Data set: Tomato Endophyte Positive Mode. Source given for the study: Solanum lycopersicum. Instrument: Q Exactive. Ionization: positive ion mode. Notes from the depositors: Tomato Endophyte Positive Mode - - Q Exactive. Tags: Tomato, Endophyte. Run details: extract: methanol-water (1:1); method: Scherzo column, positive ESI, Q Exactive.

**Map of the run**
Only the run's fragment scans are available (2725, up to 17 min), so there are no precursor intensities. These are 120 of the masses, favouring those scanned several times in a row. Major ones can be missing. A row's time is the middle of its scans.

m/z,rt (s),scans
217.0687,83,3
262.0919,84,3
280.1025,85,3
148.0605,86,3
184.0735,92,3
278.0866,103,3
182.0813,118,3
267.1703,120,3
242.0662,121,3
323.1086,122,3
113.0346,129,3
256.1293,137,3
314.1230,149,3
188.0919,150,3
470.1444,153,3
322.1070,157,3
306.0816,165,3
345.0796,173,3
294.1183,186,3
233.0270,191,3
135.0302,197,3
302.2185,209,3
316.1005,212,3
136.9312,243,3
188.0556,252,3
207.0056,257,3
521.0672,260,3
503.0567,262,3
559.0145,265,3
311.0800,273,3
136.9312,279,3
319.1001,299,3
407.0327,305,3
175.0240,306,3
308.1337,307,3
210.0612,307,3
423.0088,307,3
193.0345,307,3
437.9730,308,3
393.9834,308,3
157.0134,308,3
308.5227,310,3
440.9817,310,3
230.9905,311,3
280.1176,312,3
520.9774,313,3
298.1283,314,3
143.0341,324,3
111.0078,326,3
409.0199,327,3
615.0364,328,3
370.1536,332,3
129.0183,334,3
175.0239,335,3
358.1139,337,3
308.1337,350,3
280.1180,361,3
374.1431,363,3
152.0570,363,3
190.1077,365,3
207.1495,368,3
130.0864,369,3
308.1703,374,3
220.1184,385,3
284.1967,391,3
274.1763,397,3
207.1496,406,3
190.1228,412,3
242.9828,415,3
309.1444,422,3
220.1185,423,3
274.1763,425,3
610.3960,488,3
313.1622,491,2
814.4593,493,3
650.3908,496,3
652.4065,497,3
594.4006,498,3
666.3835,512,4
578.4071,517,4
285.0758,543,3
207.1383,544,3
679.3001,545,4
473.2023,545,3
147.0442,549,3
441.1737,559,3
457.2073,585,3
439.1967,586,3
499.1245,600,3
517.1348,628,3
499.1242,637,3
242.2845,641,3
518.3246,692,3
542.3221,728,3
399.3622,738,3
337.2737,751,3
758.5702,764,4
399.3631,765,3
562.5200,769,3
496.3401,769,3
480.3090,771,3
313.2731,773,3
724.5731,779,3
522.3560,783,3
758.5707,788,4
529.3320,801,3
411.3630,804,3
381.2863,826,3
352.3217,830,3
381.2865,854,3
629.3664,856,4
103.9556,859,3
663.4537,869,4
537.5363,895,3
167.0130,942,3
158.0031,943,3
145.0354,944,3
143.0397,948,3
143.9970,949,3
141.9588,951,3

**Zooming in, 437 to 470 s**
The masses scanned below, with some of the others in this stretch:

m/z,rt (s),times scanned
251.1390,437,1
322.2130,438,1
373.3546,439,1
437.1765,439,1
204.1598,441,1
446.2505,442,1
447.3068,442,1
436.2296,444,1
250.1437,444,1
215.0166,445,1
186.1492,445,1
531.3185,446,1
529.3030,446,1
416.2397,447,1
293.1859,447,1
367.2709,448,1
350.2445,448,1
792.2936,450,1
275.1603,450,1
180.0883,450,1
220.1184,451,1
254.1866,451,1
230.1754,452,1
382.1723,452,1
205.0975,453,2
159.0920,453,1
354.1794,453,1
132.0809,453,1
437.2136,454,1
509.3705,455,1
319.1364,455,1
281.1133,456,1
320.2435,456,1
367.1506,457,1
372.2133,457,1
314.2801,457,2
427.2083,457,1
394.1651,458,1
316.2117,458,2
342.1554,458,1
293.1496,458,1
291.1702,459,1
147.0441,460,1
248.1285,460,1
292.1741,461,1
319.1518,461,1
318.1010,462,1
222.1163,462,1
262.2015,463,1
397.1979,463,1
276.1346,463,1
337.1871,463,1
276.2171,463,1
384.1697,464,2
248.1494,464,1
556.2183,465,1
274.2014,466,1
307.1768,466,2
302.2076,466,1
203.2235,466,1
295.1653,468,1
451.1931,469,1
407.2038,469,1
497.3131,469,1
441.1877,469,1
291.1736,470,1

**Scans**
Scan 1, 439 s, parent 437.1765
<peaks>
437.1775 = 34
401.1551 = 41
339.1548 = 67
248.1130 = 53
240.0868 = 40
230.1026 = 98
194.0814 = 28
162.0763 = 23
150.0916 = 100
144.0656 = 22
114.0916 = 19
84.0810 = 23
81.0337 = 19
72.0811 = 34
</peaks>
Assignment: Best ion formula, uncertain: C17H29N2O11+. Estimated probability 0.89.
Peak assignments: 72.0811 C4H10N+; 81.0337 C5H5O+; 84.0810 C5H10N+; 114.0916 C6H12NO+; 144.0656 C6H10NO3+; 150.0916 C9H12NO+; 162.0763 C6H12NO4+; 194.0814 C10H12NO3+; 230.1026 C10H16NO5+; 240.0868 C11H14NO5+; 248.1130 C10H18NO6+; 339.1548 C16H23N2O6+; 401.1551 C17H25N2O9+ loss of 2 H2O; 437.1775 C17H29N2O11+ (precursor)

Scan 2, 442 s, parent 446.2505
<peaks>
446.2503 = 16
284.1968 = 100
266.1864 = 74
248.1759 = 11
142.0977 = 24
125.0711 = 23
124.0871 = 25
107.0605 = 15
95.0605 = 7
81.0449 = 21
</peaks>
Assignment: Likely formula C20H35N3O8 ([M+H]+, ion C20H36N3O8+). Estimated probability 0.79.
Peak assignments: 81.0449 C4H5N2+; 95.0605 C5H7N2+; 107.0605 C6H7N2+; 124.0871 C6H10N3+; 125.0711 C6H9N2O+; 142.0977 C6H12N3O+; 248.1759 C14H22N3O+; 266.1864 C14H24N3O2+; 284.1968 C14H26N3O3+; 446.2503 C20H36N3O8+ (precursor)

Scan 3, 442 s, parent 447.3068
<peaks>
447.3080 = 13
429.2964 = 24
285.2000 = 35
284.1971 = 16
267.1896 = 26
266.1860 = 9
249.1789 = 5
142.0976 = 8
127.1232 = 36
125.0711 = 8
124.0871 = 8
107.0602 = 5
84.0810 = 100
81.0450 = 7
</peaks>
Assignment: Mass differences fit H2O to 429.2964. Low-mass fragments fit 142.0976 C6H12N3O+, 127.1232 C7H15N2+, 125.0711 C6H9N2O+, 124.0871 C6H10N3+, 84.0810 C5H10N+, 81.0450 C4H5N2+. No confident formula. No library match.

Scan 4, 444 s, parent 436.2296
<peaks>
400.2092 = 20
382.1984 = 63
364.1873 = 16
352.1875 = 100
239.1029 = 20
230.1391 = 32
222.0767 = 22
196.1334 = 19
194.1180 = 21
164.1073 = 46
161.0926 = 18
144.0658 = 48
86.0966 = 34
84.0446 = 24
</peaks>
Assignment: Likely formula C18H33N3O9 ([M+H]+, ion C18H34N3O9+). Estimated probability 0.77.
Peak assignments: 84.0446 C4H6NO+; 86.0966 C5H12N+; 144.0658 C6H10NO3+; 161.0926 C6H13N2O3+; 164.1073 C10H14NO+; 194.1180 C11H16NO2+; 196.1334 C11H18NO2+; 222.0767 C11H12NO4+; 230.1391 C11H20NO4+; 239.1029 C11H15N2O4+; 352.1875 C17H26N3O5+; 364.1873 C18H26N3O5+; 382.1984 C18H28N3O6+ loss of 3 H2O; 400.2092 C18H30N3O7+ loss of 2 H2O

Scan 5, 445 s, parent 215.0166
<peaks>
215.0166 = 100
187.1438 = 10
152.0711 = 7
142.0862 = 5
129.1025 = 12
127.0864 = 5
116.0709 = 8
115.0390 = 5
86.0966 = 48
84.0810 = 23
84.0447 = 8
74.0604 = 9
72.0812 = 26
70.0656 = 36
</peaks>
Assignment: Reads as inorganic or metal-containing ion. This scan alone may not settle the call. Estimated probability 0.78.

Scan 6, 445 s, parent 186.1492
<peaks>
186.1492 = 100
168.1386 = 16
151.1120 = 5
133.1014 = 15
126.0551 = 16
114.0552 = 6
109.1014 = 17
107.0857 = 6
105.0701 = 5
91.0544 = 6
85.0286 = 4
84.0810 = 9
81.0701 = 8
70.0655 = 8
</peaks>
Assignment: Likely formula C10H19NO2 ([M+H]+, ion C10H20NO2+). Estimated probability 0.84.
Possible structures for C10H19NO2 [M+H]+ (probability): Atagabalin, CC1CC(CN)(CC(=O)O)CC1C, p=0.27; 10-aminodec-4-enoic acid, NCCCCCC=CCCC(=O)O, p=0.17; something else, p=0.56
Peak assignments: 70.0655 C4H8N+; 81.0701 C6H9+; 84.0810 C5H10N+; 85.0286 C4H5O2+; 91.0544 C7H7+; 105.0701 C8H9+; 107.0857 C8H11+; 109.1014 C8H13+ loss of C2H7NO2; 114.0552 C5H8NO2+ loss of C5H12; 133.1014 C10H13+ loss of 2 H2O + NH3; 151.1120 C10H15O+ loss of H2O + NH3; 168.1386 C10H18NO+ loss of H2O; 186.1492 C10H20NO2+ (precursor)

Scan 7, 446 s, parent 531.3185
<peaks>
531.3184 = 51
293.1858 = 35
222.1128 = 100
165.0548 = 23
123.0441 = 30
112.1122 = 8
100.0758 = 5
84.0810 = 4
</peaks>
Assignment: [M+H]+ of C28H42N4O6; best candidate, uncertain: Kukoamine A, O=C(CCc1ccc(O)c(O)c1)NCCCNCCCCNCCCNC(=O)CCc1ccc(O)c(O)c1. Estimated probability 0.70. Class: Phenols.
Possible structures for C28H42N4O6 [M+H]+ (probability): Kukoamine A, O=C(CCc1ccc(O)c(O)c1)NCCCNCCCCNCCCNC(=O)CCc1ccc(O)c(O)c1, p=0.70; Kukoamine B, NCCCN(CCCCNCCCNC(=O)CCc1ccc(O)c(O)c1)C(=O)CCc1ccc(O)c(O)c1, p=0.14; something else, p=0.16
Peak assignments: 84.0810 C5H10N+; 100.0758 C5H10NO+; 112.1122 C7H14N+; 123.0441 C7H7O2+; 165.0548 C9H9O3+; 222.1128 C12H16NO3+; 293.1858 C16H25N2O3+; 531.3184 C28H43N4O6+ (precursor)

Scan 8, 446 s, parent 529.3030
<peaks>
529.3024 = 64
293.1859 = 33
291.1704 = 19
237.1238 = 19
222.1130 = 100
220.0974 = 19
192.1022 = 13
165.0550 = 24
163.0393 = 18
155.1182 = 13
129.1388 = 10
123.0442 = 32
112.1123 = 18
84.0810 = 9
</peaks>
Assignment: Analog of Kukoamine B (NCCCN(CCCCNCCCNC(=O)CCc1ccc(O)c(O)c1)C(=O)CCc1ccc(O)c(O)c1); mass difference -2.0157, -H2. Likely C28H40N4O6, observed as [M+H]+. The scaffold is a hypothesis.
Peak assignments: 84.0810 C5H10N+; 112.1123 C7H14N+; 123.0442 C7H7O2+; 129.1388 C7H17N2+; 163.0393 C9H7O3+; 165.0550 C9H9O3+; 220.0974 C12H14NO3+; 222.1130 C12H16NO3+; 291.1704 C16H23N2O3+; 293.1859 C16H25N2O3+; 529.3024 C28H41N4O6+ (precursor)

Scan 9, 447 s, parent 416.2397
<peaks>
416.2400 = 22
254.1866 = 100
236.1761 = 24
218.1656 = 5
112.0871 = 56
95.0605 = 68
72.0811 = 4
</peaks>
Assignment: Likely formula C19H33N3O7 ([M+H]+, ion C19H34N3O7+). Estimated probability 0.80.
Peak assignments: 72.0811 C4H10N+; 95.0605 C5H7N2+; 112.0871 C5H10N3+; 218.1656 C13H20N3+; 236.1761 C13H22N3O+; 254.1866 C13H24N3O2+; 416.2400 C19H34N3O7+ (precursor)

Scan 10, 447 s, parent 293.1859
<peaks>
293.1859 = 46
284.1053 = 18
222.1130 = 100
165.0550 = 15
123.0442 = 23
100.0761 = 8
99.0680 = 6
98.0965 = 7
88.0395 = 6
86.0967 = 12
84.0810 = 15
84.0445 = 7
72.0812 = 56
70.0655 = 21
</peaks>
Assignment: Best ion formula, uncertain: C16H25N2O3+. May be an in-source fragment. Estimated probability 0.89.
Peak assignments: 70.0655 C4H8N+; 72.0812 C4H10N+; 84.0445 C4H6NO+; 84.0810 C5H10N+; 86.0967 C5H12N+; 88.0395 C3H6NO2+; 98.0965 C6H12N+; 100.0761 C5H10NO+; 123.0442 C7H7O2+; 165.0550 C9H9O3+; 222.1130 C12H16NO3+ loss of C4H9N; 293.1859 C16H25N2O3+ (precursor)

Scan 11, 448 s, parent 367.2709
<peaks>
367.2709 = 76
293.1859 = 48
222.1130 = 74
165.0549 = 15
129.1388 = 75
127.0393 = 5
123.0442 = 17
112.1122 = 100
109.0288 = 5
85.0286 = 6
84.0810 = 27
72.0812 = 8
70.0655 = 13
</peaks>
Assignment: [M+H]+ of C19H34N4O3, probably NCCCNCCCCNCCCNC(=O)CCc1ccc(O)c(O)c1. Estimated probability 0.75. Class: Phenols.
Possible structures for C19H34N4O3 [M+H]+ (probability): NCCCNCCCCNCCCNC(=O)CCc1ccc(O)c(O)c1, p=0.75; NCCCNCCCCN(CCCN)C(=O)CCc1ccc(O)c(O)c1, p=0.05; something else, p=0.20
Peak assignments: 70.0655 C4H8N+; 72.0812 C4H10N+; 84.0810 C5H10N+; 85.0286 C4H5O2+; 109.0288 C6H5O2+; 112.1122 C7H14N+; 123.0442 C7H7O2+; 127.0393 C6H7O3+; 129.1388 C7H17N2+; 165.0549 C9H9O3+; 222.1130 C12H16NO3+; 293.1859 C16H25N2O3+ loss of C3H10N2; 367.2709 C19H35N4O3+ (precursor)

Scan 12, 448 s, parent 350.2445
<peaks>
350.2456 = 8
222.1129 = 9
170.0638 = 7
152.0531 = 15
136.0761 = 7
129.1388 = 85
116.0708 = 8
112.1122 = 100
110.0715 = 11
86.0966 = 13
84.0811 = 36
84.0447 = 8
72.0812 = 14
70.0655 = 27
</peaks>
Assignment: Composition C19H32N3O3+; not identified further. Another ion of the same compound would help confirm this. Estimated probability 0.93.
Peak assignments: 70.0655 C4H8N+; 72.0812 C4H10N+; 84.0447 C4H6NO+; 84.0811 C5H10N+; 86.0966 C5H12N+; 110.0715 C5H8N3+; 112.1122 C7H14N+; 116.0708 C5H10NO2+; 129.1388 C7H17N2+; 136.0761 C8H10NO+; 222.1129 C12H16NO3+; 350.2456 C19H32N3O3+ (precursor)

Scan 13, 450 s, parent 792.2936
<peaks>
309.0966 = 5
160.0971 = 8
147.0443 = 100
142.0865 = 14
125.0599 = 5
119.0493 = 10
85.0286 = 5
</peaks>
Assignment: Likely formula C34H49NO20 ([M+H]+, ion C34H50NO20+). Estimated probability 0.70.
Peak assignments: 85.0286 C4H5O2+; 119.0493 C8H7O+; 125.0599 C7H9O2+; 142.0865 C7H12NO2+; 147.0443 C9H7O2+; 160.0971 C7H14NO3+; 309.0966 C15H17O7+

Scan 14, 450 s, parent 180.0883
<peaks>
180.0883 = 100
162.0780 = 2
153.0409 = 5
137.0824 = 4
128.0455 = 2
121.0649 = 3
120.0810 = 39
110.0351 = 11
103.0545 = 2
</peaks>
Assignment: Best ion formula, uncertain: C7H10N5O+.

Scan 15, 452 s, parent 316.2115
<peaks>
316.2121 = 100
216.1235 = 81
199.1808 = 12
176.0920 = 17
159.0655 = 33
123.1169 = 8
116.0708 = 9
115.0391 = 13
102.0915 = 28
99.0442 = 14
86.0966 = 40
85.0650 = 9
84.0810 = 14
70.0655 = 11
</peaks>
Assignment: [M+H]+ of C16H29NO5; best candidate, uncertain: COC(=O)CCC(=O)OCCN1C(C)(C)CC(O)CC1(C)C. Estimated probability 0.56.
Possible structures for C16H29NO5 [M+H]+ (probability): COC(=O)CCC(=O)OCCN1C(C)(C)CC(O)CC1(C)C, p=0.56; C=C(CC(=O)OC)OOCCN1C(C)(C)CC(O)CC1(C)C, p=0.04; something else, p=0.40
Peak assignments: 70.0655 C4H8N+; 84.0810 C5H10N+; 85.0650 C5H9O+; 86.0966 C5H12N+; 99.0442 C5H7O2+; 102.0915 C5H12NO+; 115.0391 C5H7O3+; 116.0708 C5H10NO2+; 123.1169 C9H15+; 159.0655 C7H11O4+; 176.0920 C7H14NO4+; 216.1235 C10H18NO4+; 316.2121 C16H30NO5+ (precursor)

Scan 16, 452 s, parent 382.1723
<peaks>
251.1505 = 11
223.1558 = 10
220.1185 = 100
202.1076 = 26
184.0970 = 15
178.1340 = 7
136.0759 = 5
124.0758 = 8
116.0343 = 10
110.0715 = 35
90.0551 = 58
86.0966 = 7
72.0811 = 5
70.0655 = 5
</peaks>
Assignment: [M+H]+ of C15H27NO10; a weak lead is CC(C)(COC1OC(CO)C(O)C(O)C1O)C(O)C(=O)NCCC(=O)O or something close to it. Estimated probability 0.65. Class: Fatty Acyls.
Possible structures for C15H27NO10 [M+H]+ (probability): CC(C)(COC1OC(CO)C(O)C(O)C1O)C(O)C(=O)NCCC(=O)O, p=0.22; something else, p=0.78
Peak assignments: 70.0655 C4H8N+; 72.0811 C4H10N+; 86.0966 C5H12N+; 90.0551 C3H8NO2+; 116.0343 C4H6NO3+; 124.0758 C7H10NO+; 136.0759 C8H10NO+; 184.0970 C9H14NO3+; 202.1076 C9H16NO4+; 220.1185 C9H18NO5+

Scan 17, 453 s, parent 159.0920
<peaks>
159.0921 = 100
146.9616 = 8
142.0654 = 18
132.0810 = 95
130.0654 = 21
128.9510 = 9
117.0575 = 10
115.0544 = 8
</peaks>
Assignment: Likely formula C10H10N2 ([M+H]+, ion C10H11N2+). Estimated probability 0.80.
Possible structures for C10H10N2 [M+H]+ (probability): 1,2,3,4-tetrahydropyrrolo[2,3-b]indole, c1ccc2c3c([nH]c2c1)NCC3, p=0.15; something else, p=0.85
Peak assignments: 115.0544 C9H7+ loss of CH4N2; 130.0654 C9H8N+ loss of CH3N; 132.0810 C9H10N+ loss of HCN; 142.0654 C10H8N+ loss of NH3; 159.0921 C10H11N2+ (precursor)

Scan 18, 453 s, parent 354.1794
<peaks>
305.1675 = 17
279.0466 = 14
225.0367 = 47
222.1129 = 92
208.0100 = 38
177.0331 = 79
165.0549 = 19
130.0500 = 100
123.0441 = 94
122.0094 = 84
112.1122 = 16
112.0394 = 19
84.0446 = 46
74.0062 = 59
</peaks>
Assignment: Low-mass fragments fit 130.0500 C5H8NO3+, 123.0441 C7H7O2+, 112.1122 C7H14N+, 112.0394 C5H6NO2+, 84.0446 C4H6NO+. No confident formula. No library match.

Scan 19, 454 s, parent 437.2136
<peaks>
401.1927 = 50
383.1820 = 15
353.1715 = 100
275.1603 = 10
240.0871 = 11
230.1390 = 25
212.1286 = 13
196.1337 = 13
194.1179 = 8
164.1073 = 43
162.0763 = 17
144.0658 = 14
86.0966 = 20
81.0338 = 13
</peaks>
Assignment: Likely formula C18H32N2O10 ([M+H]+, ion C18H33N2O10+). Estimated probability 0.81. Class: Carboxylic acids and derivatives.
Peak assignments: 81.0338 C5H5O+; 86.0966 C5H12N+; 144.0658 C6H10NO3+; 162.0763 C6H12NO4+; 164.1073 C10H14NO+; 194.1179 C11H16NO2+; 196.1337 C11H18NO2+; 212.1286 C11H18NO3+; 230.1390 C11H20NO4+; 240.0871 C11H14NO5+; 275.1603 C12H23N2O5+; 353.1715 C17H25N2O6+; 383.1820 C18H27N2O7+ loss of 3 H2O; 401.1927 C18H29N2O8+ loss of 2 H2O

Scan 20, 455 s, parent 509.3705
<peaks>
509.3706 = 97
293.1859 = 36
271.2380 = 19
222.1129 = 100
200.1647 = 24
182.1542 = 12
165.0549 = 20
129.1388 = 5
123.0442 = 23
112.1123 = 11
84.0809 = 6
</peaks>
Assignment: Best ion formula, uncertain: C27H49N4O5+. Estimated probability 0.69.
Peak assignments: 84.0809 C5H10N+; 112.1123 C7H14N+; 123.0442 C7H7O2+; 129.1388 C7H17N2+; 165.0549 C9H9O3+; 182.1542 C11H20NO+; 200.1647 C11H22NO2+; 222.1129 C12H16NO3+; 271.2380 C15H31N2O2+; 293.1859 C16H25N2O3+; 509.3706 C27H49N4O5+ (precursor)

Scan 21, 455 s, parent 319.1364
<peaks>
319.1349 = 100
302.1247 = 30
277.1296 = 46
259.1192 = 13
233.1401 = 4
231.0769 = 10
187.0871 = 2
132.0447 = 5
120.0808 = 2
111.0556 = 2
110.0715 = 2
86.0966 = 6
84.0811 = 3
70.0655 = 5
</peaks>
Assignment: Low-mass fragments fit 111.0556 C5H7N2O+, 86.0966 C5H12N+, 84.0811 C5H10N+, 70.0655 C4H8N+. No confident formula. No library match.

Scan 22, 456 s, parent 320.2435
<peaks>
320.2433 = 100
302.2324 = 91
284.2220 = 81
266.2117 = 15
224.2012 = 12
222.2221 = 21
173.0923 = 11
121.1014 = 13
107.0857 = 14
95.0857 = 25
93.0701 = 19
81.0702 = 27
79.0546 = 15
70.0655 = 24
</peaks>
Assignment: Likely formula C16H33NO5 ([M+H]+, ion C16H34NO5+). Estimated probability 0.79.
Peak assignments: 70.0655 C4H8N+; 79.0546 C6H7+; 81.0702 C6H9+; 93.0701 C7H9+; 95.0857 C7H11+; 107.0857 C8H11+; 121.1014 C9H13+; 222.2221 C15H28N+; 224.2012 C14H26NO+; 266.2117 C16H28NO2+ loss of 3 H2O; 284.2220 C16H30NO3+ loss of 2 H2O; 302.2324 C16H32NO4+ loss of H2O; 320.2433 C16H34NO5+ (precursor)

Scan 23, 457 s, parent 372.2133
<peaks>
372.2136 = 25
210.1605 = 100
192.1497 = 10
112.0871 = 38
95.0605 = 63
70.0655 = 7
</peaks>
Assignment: Likely formula C17H29N3O6 ([M+H]+, ion C17H30N3O6+). Estimated probability 0.80.
Possible structures for C17H29N3O6 [M+H]+ (probability): CCCCCC(=O)NCCc1cncn1C1OC(CO)C(O)C(O)C1O (in silico), p=0.13; something else, p=0.87
Peak assignments: 70.0655 C4H8N+; 95.0605 C5H7N2+; 112.0871 C5H10N3+; 192.1497 C11H18N3+; 210.1605 C11H20N3O+; 372.2136 C17H30N3O6+ (precursor)

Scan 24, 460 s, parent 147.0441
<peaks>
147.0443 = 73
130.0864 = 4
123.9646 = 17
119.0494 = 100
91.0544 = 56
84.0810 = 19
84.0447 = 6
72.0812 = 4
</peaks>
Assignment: Mass differences fit CO to 119.0494. Low-mass fragments fit 91.0544 C7H7+, 84.0810 C5H10N+, 84.0447 C4H6NO+. No confident formula. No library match.

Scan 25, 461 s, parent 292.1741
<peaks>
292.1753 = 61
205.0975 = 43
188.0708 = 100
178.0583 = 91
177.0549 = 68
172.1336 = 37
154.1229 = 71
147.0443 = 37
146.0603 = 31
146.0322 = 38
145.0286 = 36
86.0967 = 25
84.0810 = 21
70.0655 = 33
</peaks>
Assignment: Best ion formula, uncertain: C16H23N2O3+. The selected precursor is its M+1 isotope peak. Estimated probability 0.70.

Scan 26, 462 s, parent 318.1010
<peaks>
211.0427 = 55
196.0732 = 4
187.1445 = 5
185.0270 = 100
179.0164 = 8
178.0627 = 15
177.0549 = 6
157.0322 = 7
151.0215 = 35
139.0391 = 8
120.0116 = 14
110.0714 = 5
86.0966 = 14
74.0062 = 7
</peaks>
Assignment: Low-mass fragments fit 139.0391 C7H7O3+, 86.0966 C5H12N+. Formula candidates: C13H20NO6S+, score 0.34. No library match.

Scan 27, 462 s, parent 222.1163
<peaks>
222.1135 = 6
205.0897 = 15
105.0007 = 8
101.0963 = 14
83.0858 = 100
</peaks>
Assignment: Composition C9H20NO3S+; not identified further. Estimated probability 0.98. Class: Carboxylic acids and derivatives.
Peak assignments: 83.0858 C6H11+; 101.0963 C6H13O+; 105.0007 C3H5O2S+; 205.0897 C9H17O3S+ loss of NH3; 222.1135 C9H20NO3S+ (precursor)

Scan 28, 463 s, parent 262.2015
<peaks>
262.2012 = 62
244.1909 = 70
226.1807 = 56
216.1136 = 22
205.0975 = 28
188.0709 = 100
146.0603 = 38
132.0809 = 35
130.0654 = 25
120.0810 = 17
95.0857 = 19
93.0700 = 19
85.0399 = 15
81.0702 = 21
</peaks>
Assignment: Mass differences fit H2O to 244.1909, 2 H2O to 226.1807. No confident formula. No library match.

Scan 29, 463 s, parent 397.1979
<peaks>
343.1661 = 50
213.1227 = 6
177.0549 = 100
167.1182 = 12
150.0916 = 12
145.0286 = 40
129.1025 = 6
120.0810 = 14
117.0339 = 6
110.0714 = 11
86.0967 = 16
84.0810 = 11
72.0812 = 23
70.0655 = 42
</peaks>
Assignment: Likely formula C19H28N2O7 ([M+H]+, ion C19H29N2O7+). This scan alone may not settle the call. Estimated probability 0.72.
Peak assignments: 70.0655 C4H8N+; 72.0812 C4H10N+; 84.0810 C5H10N+; 86.0967 C5H12N+; 117.0339 C8H5O+; 120.0810 C8H10N+; 129.1025 C6H13N2O+; 145.0286 C9H5O2+; 150.0916 C9H12NO+; 167.1182 C9H15N2O+; 177.0549 C10H9O3+; 213.1227 C10H17N2O3+; 343.1661 C19H23N2O4+ loss of 3 H2O

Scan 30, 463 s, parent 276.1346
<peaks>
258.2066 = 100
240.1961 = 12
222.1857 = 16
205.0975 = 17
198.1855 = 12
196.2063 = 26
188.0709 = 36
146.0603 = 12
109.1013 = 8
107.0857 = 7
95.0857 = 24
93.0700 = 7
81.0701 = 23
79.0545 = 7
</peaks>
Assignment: Composition C14H18N3O3+; not identified further.

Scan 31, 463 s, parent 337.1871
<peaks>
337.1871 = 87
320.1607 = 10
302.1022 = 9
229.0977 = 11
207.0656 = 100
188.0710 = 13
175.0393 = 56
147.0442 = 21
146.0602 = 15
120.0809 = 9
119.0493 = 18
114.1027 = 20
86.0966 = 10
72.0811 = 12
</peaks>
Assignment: Likely Sinapoylagmatine, COc1cc(C=CC(=O)NCCCCN=C(N)N)cc(OC)c1O or a close isomer (C16H24N4O4, [M+H]+). Estimated probability 0.82. Class: Cinnamic acids and derivatives.
Possible structures for C16H24N4O4 [M+H]+ (probability): Sinapoylagmatine, COc1cc(C=CC(=O)NCCCCN=C(N)N)cc(OC)c1O, p=0.17; something else, p=0.83
Peak assignments: 72.0811 C4H10N+; 86.0966 C5H12N+; 114.1027 C5H12N3+; 119.0493 C8H7O+; 120.0809 C8H10N+; 146.0602 C9H8NO+; 147.0442 C9H7O2+; 175.0393 C10H7O3+; 188.0710 C11H10NO2+; 207.0656 C11H11O4+; 229.0977 C13H13N2O2+; 320.1607 C16H22N3O4+ loss of NH3; 337.1871 C16H25N4O4+ (precursor)

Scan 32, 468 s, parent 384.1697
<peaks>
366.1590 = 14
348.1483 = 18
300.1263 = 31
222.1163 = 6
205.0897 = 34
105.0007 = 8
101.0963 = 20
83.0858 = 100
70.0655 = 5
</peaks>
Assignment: Likely formula C15H29NO8S ([M+H]+, ion C15H30NO8S+). This scan alone may not settle the call. Estimated probability 0.82.
Possible structures for C15H29NO8S [M+H]+ (probability): NC(CSCCCCCCOC1OC(CO)C(O)C(O)C1O)C(=O)O (in silico), p=0.14; something else, p=0.86
Peak assignments: 70.0655 C4H8N+; 83.0858 C6H11+; 101.0963 C6H13O+; 105.0007 C3H5O2S+; 205.0897 C9H17O3S+; 222.1163 C9H20NO3S+; 300.1263 C14H22NO4S+; 348.1483 C15H26NO6S+ loss of 2 H2O; 366.1590 C15H28NO7S+ loss of H2O

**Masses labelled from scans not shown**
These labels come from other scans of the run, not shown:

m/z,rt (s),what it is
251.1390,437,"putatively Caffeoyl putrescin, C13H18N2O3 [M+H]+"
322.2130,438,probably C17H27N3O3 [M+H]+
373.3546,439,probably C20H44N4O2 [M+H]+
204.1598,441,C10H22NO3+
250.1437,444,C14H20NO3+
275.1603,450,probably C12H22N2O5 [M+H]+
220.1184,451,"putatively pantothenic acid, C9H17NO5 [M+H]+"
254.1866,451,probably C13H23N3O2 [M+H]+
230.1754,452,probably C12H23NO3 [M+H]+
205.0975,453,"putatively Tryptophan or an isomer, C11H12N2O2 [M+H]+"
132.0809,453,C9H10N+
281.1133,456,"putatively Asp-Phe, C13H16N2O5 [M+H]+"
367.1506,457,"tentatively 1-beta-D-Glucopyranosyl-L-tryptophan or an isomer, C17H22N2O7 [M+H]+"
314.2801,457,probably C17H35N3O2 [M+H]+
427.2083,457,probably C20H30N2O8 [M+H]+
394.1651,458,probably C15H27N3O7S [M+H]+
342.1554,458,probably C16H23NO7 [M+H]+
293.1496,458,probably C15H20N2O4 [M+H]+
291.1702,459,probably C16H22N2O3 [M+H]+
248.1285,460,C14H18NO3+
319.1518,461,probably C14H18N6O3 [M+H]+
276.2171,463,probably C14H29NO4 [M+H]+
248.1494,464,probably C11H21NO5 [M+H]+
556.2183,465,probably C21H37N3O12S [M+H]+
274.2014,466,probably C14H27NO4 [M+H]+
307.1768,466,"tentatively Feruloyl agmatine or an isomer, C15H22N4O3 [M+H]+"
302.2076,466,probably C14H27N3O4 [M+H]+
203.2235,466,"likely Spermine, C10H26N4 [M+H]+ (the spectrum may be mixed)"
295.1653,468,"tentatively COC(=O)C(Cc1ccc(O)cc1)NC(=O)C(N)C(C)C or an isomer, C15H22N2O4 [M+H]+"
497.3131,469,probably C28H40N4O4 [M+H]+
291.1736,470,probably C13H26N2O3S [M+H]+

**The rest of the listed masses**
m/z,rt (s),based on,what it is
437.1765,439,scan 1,tentatively C17H29N2O11+
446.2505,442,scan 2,probably C20H35N3O8 [M+H]+
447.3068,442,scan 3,no label
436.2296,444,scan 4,probably C18H33N3O9 [M+H]+
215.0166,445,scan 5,probably an inorganic or metal-containing ion
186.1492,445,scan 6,probably C10H19NO2 [M+H]+
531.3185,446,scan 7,"tentatively Kukoamine A, C28H42N4O6 [M+H]+"
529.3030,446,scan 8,probably C28H40N4O6 [M+H]+
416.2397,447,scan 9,probably C19H33N3O7 [M+H]+
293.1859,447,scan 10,tentatively C16H25N2O3+
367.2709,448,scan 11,"likely NCCCNCCCCNCCCNC(=O)CCc1ccc(O)c(O)c1, C19H34N4O3 [M+H]+"
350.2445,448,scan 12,probably C19H32N3O3+
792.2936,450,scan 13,probably C34H49NO20 [M+H]+
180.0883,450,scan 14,tentatively C7H10N5O+
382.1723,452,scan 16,"tentatively CC(C)(COC1OC(CO)C(O)C(O)C1O)C(O)C(=O)NCCC(=O)O or an isomer, C15H27NO10 [M+H]+"
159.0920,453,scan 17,probably C10H10N2 [M+H]+
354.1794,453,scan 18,no label
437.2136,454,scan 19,probably C18H32N2O10 [M+H]+
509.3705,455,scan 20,tentatively C27H49N4O5+
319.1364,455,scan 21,no label
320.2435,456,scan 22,probably C16H33NO5 [M+H]+
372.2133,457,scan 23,probably C17H29N3O6 [M+H]+
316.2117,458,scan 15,"tentatively COC(=O)CCC(=O)OCCN1C(C)(C)CC(O)CC1(C)C, C16H29NO5 [M+H]+, usually a lab contaminant"
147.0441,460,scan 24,no label
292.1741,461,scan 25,perhaps an isotope peak of C16H23N2O3+
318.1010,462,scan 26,no label
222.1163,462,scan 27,C9H20NO3S+
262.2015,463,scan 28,no label
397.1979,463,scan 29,probably C19H28N2O7 [M+H]+
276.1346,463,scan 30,probably C14H18N3O3+
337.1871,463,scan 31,"likely Sinapoylagmatine or an isomer, C16H24N4O4 [M+H]+"
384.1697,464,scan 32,probably C15H29NO8S [M+H]+
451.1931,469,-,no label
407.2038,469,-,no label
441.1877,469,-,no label